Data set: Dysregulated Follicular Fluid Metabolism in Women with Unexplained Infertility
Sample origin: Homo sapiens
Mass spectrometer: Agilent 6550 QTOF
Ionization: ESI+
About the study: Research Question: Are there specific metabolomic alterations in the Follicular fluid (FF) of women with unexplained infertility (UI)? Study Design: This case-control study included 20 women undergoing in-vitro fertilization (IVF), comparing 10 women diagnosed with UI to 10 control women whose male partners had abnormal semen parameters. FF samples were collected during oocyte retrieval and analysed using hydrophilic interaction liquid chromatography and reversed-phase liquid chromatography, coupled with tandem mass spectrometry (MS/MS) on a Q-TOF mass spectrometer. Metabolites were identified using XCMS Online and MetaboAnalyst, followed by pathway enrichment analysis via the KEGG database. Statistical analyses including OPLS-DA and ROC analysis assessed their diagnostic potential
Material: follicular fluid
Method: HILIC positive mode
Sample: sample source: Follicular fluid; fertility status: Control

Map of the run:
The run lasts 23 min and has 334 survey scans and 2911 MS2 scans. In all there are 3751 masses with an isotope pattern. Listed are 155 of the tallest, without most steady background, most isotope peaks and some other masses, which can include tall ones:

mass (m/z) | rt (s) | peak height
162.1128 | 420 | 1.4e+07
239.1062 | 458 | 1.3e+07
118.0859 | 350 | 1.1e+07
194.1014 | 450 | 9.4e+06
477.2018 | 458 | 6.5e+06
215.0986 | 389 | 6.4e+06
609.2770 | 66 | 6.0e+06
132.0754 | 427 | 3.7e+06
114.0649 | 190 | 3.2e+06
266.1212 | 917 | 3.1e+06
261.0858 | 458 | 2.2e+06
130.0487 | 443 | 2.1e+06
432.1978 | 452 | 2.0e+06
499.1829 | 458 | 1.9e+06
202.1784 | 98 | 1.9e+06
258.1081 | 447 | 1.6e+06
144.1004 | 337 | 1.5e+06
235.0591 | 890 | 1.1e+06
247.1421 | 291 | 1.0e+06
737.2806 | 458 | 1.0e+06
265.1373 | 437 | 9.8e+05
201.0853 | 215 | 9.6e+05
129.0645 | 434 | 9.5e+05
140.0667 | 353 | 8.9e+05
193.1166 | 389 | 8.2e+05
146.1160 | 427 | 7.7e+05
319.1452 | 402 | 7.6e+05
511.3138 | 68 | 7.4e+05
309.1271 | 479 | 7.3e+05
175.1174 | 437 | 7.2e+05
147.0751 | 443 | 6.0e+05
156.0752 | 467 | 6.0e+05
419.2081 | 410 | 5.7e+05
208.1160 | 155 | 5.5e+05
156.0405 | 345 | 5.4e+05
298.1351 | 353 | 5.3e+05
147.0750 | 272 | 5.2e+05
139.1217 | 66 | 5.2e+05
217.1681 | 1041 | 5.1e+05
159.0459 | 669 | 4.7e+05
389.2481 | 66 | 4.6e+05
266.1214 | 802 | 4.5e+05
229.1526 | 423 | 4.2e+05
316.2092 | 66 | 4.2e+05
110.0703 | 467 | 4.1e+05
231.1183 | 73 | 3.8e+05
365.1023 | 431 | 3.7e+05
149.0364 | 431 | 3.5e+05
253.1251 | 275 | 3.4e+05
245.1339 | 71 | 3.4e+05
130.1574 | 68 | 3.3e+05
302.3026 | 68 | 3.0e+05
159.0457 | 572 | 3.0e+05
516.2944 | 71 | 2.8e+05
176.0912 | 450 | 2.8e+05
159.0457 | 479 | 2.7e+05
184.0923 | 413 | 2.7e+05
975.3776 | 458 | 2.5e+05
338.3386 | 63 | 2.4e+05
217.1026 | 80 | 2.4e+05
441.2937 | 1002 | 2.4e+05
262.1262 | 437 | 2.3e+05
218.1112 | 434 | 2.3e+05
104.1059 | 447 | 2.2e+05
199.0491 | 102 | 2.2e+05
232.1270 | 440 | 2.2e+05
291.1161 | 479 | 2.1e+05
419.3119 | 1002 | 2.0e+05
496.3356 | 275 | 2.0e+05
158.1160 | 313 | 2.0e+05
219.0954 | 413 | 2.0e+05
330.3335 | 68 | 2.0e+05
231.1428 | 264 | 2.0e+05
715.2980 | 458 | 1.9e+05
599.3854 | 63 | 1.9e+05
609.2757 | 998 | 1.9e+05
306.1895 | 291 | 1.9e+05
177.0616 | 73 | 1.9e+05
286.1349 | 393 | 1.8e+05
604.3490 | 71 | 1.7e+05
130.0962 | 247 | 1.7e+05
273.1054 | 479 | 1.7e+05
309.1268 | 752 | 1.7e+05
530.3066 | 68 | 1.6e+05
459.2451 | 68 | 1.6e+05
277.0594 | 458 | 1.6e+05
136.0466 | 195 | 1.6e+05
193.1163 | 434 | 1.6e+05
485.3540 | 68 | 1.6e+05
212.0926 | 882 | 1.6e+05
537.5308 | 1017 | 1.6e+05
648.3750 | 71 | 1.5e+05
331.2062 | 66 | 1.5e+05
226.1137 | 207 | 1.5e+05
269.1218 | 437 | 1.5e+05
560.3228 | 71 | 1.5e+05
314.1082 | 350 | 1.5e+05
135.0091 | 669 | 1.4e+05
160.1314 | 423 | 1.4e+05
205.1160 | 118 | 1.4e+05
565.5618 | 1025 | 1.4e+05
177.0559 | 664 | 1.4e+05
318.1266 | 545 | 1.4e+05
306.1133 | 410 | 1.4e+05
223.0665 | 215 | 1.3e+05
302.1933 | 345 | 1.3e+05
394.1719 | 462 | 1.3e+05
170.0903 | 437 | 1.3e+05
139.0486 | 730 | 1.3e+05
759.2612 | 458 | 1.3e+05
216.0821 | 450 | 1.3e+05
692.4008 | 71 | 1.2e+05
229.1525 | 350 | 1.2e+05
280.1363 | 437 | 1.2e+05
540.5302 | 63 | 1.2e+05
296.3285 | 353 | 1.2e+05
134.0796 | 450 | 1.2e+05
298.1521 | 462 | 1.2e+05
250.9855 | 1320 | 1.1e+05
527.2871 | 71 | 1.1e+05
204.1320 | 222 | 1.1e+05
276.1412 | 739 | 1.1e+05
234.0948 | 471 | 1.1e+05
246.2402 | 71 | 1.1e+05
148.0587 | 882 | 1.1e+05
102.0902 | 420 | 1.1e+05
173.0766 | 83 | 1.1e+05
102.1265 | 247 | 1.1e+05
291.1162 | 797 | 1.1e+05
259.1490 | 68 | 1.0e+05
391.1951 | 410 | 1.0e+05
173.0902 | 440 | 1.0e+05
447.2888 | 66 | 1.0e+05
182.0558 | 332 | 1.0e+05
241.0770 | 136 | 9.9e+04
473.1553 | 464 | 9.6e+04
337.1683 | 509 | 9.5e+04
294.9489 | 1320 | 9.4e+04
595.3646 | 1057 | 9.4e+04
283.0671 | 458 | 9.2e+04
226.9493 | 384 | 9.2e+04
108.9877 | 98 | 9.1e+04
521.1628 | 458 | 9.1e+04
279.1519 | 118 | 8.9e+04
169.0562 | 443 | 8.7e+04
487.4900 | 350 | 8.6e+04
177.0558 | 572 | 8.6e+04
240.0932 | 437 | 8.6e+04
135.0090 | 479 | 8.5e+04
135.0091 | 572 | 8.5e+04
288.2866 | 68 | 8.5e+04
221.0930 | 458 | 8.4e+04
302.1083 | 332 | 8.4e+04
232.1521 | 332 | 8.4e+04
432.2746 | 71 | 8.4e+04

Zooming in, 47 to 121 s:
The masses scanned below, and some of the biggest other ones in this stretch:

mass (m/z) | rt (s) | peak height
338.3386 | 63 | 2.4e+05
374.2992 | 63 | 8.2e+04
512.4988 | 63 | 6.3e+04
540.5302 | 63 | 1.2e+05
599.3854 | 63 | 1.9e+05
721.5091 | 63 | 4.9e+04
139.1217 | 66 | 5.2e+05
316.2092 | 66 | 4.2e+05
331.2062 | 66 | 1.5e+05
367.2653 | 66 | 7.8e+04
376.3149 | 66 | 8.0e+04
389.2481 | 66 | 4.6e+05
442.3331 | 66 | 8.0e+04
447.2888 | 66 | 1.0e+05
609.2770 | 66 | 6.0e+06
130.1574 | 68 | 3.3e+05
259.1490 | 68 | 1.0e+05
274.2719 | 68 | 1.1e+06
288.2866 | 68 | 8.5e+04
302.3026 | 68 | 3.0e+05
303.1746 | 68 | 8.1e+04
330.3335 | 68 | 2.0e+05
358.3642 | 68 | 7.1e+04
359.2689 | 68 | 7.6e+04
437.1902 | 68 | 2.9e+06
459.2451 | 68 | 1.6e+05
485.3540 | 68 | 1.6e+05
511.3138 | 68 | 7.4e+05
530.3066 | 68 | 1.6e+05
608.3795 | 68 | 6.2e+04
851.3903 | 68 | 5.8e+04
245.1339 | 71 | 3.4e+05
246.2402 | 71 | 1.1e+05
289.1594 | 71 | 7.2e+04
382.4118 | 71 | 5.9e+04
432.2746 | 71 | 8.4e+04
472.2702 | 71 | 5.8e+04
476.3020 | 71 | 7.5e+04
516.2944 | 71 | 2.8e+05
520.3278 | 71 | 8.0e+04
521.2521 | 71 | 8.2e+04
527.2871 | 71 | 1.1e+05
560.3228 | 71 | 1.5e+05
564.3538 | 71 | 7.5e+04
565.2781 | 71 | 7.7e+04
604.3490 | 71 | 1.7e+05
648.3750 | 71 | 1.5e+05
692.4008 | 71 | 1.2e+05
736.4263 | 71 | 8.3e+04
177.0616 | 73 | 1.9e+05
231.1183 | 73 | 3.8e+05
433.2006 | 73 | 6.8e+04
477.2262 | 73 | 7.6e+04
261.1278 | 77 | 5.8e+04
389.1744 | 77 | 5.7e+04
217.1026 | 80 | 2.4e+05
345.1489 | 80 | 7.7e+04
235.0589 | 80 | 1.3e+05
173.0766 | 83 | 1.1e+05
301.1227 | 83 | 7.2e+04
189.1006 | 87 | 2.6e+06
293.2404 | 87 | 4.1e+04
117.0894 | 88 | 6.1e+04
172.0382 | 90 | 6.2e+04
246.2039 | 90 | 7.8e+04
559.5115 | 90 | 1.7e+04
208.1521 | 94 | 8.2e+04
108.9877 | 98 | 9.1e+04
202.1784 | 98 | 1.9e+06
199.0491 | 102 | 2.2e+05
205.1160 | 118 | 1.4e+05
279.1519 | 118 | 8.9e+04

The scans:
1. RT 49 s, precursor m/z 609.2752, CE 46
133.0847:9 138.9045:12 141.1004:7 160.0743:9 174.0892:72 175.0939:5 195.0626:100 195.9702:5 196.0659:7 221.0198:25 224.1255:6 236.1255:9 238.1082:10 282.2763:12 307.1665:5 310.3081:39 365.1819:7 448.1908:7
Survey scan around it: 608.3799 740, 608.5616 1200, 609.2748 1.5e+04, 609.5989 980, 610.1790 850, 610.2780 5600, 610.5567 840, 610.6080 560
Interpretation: Reserpine, COC(=O)C1C2CC3c4[nH]c5cc(OC)ccc5c4CCN3CC2CC(OC(=O)c2cc(OC)c(OC)c(OC)c2)C1OC or a close isomer (C33H40N2O9, [M+H]+).
Peak assignments:
- 141.1004 C7H13N2O+
- 160.0743 C10H10NO+
- 174.0892 C11H12NO+
- 195.0626 C10H11O4+
- 195.9702 C3H2NO9+
- 224.1255 C12H18NO3+
- 236.1255 C13H18NO3+
- 307.1665 C21H23O2+
- 365.1819 C22H25N2O3+
- 448.1908 C23H30NO8+ (loss of C10H11NO)
Possible structures for C33H40N2O9 [M+H]+ (probability):
- 0.36 Reserpine, COC(=O)C1C2CC3c4[nH]c5cc(OC)ccc5c4CCN3CC2CC(OC(=O)c2cc(OC)c(OC)c(OC)c2)C1OC
- 0.12 Methoserpidine, COC(=O)C1C2CC3c4[nH]c5ccc(OC)cc5c4CCN3CC2CC(OC(=O)c2cc(OC)c(OC)c(OC)c2)C1OC
- 0.52 none of these

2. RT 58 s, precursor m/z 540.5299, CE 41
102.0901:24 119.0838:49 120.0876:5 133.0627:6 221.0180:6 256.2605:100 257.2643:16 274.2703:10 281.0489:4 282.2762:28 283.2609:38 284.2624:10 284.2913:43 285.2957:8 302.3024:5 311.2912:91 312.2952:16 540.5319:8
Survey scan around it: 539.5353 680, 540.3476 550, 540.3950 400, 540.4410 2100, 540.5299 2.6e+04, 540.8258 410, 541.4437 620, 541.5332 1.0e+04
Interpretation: Ion formula C34H70NO3+; adduct and structure open.
Peak assignments:
- 102.0901 C5H12NO+
- 119.0838 C9H11+
- 256.2605 C16H34NO+
- 274.2703 C16H36NO2+
- 282.2762 C18H36NO+
- 283.2609 C18H35O2+
- 284.2913 C18H38NO+
- 302.3024 C18H40NO2+
- 311.2912 C20H39O2+
- 540.5319 C34H70NO3+ precursor

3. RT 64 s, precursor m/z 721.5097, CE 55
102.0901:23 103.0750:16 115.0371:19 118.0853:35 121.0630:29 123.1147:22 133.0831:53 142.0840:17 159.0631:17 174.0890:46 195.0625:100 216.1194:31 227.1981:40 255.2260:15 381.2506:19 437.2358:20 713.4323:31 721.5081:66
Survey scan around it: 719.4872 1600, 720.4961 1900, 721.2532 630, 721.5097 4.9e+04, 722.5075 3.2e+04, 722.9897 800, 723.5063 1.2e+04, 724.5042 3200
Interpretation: Low-mass fragments fit 118.0853 C5H12NO2+, 115.0371 C5H7O3+, 103.0750 C5H11O2+. No formula scored well. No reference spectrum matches.

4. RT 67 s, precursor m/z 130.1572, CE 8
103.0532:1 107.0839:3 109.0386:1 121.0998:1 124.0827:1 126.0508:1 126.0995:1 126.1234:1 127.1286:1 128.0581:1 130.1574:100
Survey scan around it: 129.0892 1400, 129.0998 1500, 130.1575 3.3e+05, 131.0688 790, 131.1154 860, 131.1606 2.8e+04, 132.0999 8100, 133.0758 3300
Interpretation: No formula scored well. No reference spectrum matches.

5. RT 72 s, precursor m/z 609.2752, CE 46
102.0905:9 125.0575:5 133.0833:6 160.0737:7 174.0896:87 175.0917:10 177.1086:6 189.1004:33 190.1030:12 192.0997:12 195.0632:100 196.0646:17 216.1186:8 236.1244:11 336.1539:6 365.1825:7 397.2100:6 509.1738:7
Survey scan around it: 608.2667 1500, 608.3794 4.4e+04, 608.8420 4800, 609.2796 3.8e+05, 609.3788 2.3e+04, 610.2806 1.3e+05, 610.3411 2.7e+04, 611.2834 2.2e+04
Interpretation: Tentative: Reserpine (C33H40N2O9, [M+H]+), COC(=O)C1C2CC3c4[nH]c5cc(OC)ccc5c4CCN3CC2CC(OC(=O)c2cc(OC)c(OC)c(OC)c2)C1OC, or a close isomer.
Peak assignments:
- 160.0737 C10H10NO+
- 174.0896 C11H12NO+
- 192.0997 C11H14NO2+
- 195.0632 C10H11O4+
- 365.1825 C22H25N2O3+
- 397.2100 C23H29N2O4+

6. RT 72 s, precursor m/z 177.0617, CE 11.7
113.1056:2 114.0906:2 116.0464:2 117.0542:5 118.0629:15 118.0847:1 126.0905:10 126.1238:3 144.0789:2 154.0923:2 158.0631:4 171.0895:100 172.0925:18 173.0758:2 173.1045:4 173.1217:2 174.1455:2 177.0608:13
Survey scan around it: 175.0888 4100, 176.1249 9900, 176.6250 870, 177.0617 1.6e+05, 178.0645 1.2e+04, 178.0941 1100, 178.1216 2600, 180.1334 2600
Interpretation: No formula scored well. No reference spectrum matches.

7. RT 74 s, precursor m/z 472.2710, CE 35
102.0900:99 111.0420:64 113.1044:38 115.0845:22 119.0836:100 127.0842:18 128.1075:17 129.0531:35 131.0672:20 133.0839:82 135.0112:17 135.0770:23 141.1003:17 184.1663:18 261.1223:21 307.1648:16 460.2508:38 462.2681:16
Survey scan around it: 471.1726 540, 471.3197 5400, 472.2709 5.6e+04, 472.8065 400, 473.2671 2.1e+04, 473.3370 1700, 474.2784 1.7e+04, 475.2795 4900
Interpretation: No formula scored well. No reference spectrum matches.

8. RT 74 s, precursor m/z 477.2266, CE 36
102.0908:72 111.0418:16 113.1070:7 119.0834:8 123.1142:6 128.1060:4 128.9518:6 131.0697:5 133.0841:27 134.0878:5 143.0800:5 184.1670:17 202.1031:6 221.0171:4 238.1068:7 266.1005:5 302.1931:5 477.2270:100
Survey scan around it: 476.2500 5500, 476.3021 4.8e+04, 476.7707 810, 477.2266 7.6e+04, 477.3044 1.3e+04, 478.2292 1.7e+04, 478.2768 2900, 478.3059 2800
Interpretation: Low-mass fragments fit 143.0800 C6H11N2O2+, 131.0697 C6H11O3+, 113.1070 C6H13N2+, 102.0908 C5H12NO+. No formula scored well. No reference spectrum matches.

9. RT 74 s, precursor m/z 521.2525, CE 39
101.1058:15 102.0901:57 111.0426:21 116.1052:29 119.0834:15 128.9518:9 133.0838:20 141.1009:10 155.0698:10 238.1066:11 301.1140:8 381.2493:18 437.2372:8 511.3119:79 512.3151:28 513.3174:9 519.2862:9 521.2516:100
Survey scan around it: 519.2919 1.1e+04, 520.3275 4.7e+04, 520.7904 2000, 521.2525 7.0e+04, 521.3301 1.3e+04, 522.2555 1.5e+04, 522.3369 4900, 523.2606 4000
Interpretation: Low-mass fragments fit 155.0698 C8H11O3+, 101.1058 C5H13N2+. No formula scored well. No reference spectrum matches.

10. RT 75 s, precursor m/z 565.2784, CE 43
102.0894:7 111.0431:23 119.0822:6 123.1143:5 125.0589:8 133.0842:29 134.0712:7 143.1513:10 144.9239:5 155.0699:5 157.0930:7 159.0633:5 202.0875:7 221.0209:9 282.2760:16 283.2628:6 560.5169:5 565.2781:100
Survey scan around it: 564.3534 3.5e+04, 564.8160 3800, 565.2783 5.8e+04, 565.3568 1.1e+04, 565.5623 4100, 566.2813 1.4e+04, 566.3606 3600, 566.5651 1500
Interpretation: Low-mass fragments fit 155.0699 C8H11O3+, 125.0589 C7H9O2+. No formula scored well. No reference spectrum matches.

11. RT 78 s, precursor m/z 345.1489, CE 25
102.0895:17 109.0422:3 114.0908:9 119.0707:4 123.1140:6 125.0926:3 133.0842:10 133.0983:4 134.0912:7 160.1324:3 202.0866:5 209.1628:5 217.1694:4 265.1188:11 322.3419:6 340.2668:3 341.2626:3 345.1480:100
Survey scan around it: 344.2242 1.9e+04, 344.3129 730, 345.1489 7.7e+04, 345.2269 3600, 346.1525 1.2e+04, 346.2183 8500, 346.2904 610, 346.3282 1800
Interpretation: Low-mass fragments fit 160.1324 C8H18NO2+, 114.0908 C6H12NO+. No formula scored well. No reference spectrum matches.

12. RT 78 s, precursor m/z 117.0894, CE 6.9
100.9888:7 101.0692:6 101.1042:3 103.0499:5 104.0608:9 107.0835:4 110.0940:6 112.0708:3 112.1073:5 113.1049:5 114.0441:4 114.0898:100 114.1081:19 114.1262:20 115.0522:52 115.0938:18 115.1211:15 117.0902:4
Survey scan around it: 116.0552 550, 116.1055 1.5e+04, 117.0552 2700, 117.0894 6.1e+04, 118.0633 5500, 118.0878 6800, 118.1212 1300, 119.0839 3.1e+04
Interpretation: Low-mass fragments fit 101.0692 C4H9N2O+. No formula scored well. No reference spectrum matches.

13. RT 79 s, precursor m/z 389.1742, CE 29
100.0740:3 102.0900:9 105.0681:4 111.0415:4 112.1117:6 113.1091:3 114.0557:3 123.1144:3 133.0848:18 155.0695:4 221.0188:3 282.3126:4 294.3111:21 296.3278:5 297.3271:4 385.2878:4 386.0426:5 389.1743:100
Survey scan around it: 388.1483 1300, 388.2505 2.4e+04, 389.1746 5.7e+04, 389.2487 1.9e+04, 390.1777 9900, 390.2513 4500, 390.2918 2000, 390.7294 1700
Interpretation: Low-mass fragments fit 155.0695 C8H11O3+, 112.1117 C7H14N+, 105.0681 C8H9+. No formula scored well. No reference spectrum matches.

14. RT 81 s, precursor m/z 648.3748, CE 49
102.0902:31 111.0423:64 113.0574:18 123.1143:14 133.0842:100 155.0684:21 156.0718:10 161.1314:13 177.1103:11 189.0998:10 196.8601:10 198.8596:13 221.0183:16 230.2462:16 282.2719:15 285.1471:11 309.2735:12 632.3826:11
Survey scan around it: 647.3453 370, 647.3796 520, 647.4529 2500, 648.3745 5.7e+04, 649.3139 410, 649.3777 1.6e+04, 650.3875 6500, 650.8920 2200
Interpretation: Low-mass fragments fit 161.1314 C12H17+. No formula scored well. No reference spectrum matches.

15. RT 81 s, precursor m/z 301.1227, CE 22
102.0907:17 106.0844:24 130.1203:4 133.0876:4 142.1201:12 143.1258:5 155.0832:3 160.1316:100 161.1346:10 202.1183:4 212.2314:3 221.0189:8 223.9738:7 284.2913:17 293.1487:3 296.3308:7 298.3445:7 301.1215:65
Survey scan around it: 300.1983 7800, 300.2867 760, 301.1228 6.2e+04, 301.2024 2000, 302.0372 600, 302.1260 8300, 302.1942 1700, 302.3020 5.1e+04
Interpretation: Low-mass fragments fit 106.0844 C4H12NO2+, 102.0907 C5H12NO+. No formula scored well. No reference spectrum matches.

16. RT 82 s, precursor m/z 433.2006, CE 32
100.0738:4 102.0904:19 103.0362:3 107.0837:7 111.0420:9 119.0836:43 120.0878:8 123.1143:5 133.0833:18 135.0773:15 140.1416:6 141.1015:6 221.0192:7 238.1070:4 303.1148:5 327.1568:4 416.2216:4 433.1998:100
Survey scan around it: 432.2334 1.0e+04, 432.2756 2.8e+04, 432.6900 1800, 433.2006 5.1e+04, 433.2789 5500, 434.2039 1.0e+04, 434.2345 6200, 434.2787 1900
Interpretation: Low-mass fragments fit 141.1015 C7H13N2O+, 140.1416 C9H18N+, 119.0836 C9H11+. No formula scored well. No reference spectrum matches.

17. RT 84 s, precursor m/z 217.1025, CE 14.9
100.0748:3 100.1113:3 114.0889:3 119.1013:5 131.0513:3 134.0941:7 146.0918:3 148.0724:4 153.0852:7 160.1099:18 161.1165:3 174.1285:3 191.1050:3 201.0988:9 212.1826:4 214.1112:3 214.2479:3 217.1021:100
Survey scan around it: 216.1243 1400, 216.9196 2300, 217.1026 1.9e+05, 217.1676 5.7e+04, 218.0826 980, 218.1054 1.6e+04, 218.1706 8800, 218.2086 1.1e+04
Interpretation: Low-mass fragments fit 161.1165 C8H17O3+. No formula scored well. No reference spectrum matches.

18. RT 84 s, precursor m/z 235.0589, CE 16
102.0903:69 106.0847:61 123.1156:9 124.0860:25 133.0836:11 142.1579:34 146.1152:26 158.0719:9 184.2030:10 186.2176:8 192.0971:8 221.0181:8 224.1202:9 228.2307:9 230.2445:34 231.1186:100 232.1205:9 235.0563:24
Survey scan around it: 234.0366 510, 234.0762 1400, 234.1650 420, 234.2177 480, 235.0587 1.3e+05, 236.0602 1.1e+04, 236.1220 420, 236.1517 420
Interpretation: Low-mass fragments fit 106.0847 C4H12NO2+. No formula scored well. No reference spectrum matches.

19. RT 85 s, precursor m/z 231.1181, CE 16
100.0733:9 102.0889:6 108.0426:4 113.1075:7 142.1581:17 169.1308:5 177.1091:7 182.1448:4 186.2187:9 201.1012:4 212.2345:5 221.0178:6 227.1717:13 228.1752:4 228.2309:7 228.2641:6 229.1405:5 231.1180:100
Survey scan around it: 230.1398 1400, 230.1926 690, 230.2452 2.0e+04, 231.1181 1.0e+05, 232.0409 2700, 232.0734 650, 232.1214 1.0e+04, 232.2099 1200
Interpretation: No formula scored well. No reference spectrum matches.

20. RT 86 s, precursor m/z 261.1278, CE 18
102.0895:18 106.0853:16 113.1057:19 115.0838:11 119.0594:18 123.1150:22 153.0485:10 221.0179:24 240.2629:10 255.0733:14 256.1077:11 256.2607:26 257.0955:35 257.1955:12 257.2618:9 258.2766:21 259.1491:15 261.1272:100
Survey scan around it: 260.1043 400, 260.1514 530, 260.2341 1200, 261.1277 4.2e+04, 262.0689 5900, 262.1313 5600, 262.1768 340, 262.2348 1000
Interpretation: Low-mass fragments fit 123.1150 C9H15+. No formula scored well. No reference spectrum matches.

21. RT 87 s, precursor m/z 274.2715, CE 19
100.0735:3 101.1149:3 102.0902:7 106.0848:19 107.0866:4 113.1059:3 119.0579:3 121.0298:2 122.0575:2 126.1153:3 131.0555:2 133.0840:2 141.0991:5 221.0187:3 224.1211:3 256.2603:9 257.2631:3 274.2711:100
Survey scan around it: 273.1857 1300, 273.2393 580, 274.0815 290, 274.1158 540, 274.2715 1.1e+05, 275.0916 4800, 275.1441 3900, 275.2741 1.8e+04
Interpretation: Ion formula probably C16H36NO2+.

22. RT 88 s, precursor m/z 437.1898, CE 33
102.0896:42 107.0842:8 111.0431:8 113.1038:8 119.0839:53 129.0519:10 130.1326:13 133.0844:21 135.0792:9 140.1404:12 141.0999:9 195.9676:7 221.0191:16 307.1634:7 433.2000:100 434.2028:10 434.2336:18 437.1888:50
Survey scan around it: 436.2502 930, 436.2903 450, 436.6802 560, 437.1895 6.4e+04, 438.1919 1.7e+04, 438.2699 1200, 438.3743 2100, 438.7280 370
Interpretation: Ion formula probably C24H30NaO6+. Another ion of the same compound would help confirm this.

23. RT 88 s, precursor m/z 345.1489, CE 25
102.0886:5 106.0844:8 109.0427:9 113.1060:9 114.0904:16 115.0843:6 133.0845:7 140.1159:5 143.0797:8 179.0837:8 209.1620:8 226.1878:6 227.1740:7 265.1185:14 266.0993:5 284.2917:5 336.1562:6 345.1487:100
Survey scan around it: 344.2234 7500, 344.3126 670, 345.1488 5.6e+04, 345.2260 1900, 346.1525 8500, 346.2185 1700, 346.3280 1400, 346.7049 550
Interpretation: Low-mass fragments fit 143.0797 C6H11N2O2+, 113.1060 C6H13N2+. No formula scored well. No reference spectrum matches.

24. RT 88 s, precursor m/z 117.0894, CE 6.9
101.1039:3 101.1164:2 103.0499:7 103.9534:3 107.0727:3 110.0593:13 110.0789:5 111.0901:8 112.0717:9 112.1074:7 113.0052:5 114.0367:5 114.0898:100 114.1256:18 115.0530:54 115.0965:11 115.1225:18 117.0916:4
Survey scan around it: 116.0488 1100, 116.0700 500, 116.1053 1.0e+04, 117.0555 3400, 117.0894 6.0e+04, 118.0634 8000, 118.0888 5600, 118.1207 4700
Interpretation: No formula scored well. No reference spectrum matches.

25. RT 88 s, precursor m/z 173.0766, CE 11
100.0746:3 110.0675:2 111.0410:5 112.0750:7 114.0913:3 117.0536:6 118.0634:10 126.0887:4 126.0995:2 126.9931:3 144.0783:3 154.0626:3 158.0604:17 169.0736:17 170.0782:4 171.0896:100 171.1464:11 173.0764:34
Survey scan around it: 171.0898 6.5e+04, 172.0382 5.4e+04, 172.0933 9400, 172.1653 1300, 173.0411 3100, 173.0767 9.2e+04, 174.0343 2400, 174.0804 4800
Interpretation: Low-mass fragments fit 117.0536 C5H9O3+. No formula scored well. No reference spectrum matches.

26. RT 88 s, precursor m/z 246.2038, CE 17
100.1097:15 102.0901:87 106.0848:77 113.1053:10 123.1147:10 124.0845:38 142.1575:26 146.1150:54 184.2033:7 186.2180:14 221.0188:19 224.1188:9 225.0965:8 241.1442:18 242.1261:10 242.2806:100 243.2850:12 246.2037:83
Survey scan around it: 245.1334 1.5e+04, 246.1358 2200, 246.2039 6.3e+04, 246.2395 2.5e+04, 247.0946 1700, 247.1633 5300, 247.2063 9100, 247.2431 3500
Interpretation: Ion formula C13H28NO3+; adduct and structure open. This scan alone may not settle the call.

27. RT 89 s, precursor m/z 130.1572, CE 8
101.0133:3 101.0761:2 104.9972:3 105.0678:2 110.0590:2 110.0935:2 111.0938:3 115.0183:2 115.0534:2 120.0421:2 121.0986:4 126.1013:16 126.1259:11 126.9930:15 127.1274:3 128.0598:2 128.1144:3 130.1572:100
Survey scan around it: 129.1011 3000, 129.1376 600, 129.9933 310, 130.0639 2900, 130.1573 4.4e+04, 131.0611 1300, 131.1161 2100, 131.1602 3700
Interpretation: No formula scored well. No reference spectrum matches.

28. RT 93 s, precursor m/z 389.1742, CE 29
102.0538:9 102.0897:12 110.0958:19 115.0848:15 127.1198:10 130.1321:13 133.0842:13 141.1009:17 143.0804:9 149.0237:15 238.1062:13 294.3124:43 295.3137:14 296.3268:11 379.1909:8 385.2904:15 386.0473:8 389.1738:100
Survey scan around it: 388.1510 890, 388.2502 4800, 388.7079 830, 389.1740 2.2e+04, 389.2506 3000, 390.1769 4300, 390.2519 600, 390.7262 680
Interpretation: Low-mass fragments fit 143.0804 C6H11N2O2+, 130.1321 C6H16N3+, 115.0848 C5H11N2O+, 110.0958 C7H12N+, 102.0538 C4H8NO2+. No formula scored well. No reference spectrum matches.

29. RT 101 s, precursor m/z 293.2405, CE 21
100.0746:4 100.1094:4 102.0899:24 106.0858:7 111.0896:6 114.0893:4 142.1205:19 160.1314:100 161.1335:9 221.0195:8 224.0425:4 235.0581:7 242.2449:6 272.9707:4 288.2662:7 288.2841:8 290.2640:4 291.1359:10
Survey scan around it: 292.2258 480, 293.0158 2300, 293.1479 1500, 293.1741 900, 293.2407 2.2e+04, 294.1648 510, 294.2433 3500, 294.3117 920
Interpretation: [M+H]+ of C14H32N2O4; best candidate, uncertain: Edetol, CC(O)CN(CCN(CC(C)O)CC(C)O)CC(C)O.
Peak assignments:
- 100.0746 C5H10NO+
- 102.0899 C5H12NO+ (loss of C9H21NO3)
- 106.0858 C4H12NO2+ (loss of C10H21NO2)
- 160.1314 C8H18NO2+ (loss of C6H15NO2)
Possible structures for C14H32N2O4 [M+H]+ (probability):
- 0.61 Edetol, CC(O)CN(CCN(CC(C)O)CC(C)O)CC(C)O
- 0.08 OCCCN(CCCO)CCN(CCCO)CCCO
- 0.31 none of these

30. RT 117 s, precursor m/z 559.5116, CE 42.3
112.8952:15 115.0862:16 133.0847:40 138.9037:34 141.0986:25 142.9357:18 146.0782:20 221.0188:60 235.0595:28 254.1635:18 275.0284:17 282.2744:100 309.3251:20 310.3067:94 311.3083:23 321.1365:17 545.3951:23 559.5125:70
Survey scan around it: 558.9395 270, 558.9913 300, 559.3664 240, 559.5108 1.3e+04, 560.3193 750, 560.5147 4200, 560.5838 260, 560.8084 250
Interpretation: Ion formula C34H68N2NaO2+; adduct and structure open. Another ion of the same compound would help confirm this. Some main peaks are unassigned, so the spectrum may be mixed.

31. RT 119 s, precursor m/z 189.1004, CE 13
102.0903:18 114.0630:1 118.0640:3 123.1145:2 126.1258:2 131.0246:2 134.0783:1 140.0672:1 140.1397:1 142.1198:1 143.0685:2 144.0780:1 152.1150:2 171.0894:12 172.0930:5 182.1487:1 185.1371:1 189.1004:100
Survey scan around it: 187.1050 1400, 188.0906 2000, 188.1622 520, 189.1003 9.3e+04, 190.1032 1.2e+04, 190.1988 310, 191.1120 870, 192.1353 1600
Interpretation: Ion formula probably C11H13N2O+.

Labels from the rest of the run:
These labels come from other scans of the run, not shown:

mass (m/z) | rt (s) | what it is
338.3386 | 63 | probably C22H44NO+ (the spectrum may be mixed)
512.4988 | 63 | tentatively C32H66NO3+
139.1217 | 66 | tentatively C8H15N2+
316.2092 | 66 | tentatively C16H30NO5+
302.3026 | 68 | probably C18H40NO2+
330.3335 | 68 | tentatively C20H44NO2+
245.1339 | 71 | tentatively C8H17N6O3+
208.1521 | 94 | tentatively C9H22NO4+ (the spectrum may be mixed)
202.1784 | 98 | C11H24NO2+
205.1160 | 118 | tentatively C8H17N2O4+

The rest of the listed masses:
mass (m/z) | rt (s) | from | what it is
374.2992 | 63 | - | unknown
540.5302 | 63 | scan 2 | C34H70NO3+
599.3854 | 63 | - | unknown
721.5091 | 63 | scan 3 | unknown
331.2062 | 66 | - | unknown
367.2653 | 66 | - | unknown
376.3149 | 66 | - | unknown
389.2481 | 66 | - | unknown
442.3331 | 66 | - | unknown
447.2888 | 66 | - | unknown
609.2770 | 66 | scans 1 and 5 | Reserpine or an isomer, C33H40N2O9 [M+H]+, often an added standard
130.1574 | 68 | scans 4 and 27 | unknown
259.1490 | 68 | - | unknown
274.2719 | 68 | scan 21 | tentatively C16H36NO2+
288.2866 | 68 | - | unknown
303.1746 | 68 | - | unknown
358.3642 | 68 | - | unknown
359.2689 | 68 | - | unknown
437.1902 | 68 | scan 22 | tentatively C24H30NaO6+
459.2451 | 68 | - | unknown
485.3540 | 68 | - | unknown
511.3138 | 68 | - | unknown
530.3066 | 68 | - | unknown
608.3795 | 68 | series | probably an ethoxylated polymer, one of a series 44.026 Da apart in neutral mass
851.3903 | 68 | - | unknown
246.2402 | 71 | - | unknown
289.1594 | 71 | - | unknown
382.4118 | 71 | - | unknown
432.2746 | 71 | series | probably an ethoxylated polymer, one of a series 44.026 Da apart in neutral mass
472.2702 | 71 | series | probably an ethoxylated polymer, one of a series 44.026 Da apart in neutral mass
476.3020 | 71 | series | probably an ethoxylated polymer, one of a series 44.026 Da apart in neutral mass
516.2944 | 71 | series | probably an ethoxylated polymer, one of a series 44.026 Da apart in neutral mass
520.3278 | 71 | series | probably an ethoxylated polymer, one of a series 44.026 Da apart in neutral mass
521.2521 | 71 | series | probably an ethoxylated polymer, one of a series 44.026 Da apart in neutral mass
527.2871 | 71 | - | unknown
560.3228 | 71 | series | probably an ethoxylated polymer, one of a series 44.026 Da apart in neutral mass
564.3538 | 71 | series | probably an ethoxylated polymer, one of a series 44.026 Da apart in neutral mass
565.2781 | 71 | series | probably an ethoxylated polymer, one of a series 44.026 Da apart in neutral mass
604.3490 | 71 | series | probably an ethoxylated polymer, one of a series 44.026 Da apart in neutral mass
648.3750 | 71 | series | probably an ethoxylated polymer, one of a series 44.026 Da apart in neutral mass
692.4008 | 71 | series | probably an ethoxylated polymer, one of a series 44.026 Da apart in neutral mass
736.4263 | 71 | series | probably an ethoxylated polymer, one of a series 44.026 Da apart in neutral mass
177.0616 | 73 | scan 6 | unknown
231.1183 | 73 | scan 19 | unknown
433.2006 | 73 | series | probably an ethoxylated polymer, one of a series 44.026 Da apart in neutral mass
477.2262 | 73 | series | probably an ethoxylated polymer, one of a series 44.026 Da apart in neutral mass
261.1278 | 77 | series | probably an ethoxylated polymer, one of a series 44.026 Da apart in neutral mass
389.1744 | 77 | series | probably an ethoxylated polymer, one of a series 44.026 Da apart in neutral mass
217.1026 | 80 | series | probably an ethoxylated polymer, one of a series 44.026 Da apart in neutral mass
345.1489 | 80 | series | probably an ethoxylated polymer, one of a series 44.026 Da apart in neutral mass
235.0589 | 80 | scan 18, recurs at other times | unknown (perhaps background, or a peak's tail)
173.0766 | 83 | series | probably an ethoxylated polymer, one of a series 44.026 Da apart in neutral mass
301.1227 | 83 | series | probably an ethoxylated polymer, one of a series 44.026 Da apart in neutral mass
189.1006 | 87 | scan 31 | tentatively C11H13N2O+
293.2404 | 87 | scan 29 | tentatively Edetol, C14H32N2O4 [M+H]+, usually a lab contaminant
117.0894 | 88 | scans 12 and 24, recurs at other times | unknown (perhaps background, or a peak's tail)
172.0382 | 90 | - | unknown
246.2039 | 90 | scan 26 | probably C13H28NO3+
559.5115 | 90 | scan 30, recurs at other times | probably C34H68N2NaO2+ (the spectrum may be mixed) (perhaps background, or a peak's tail)
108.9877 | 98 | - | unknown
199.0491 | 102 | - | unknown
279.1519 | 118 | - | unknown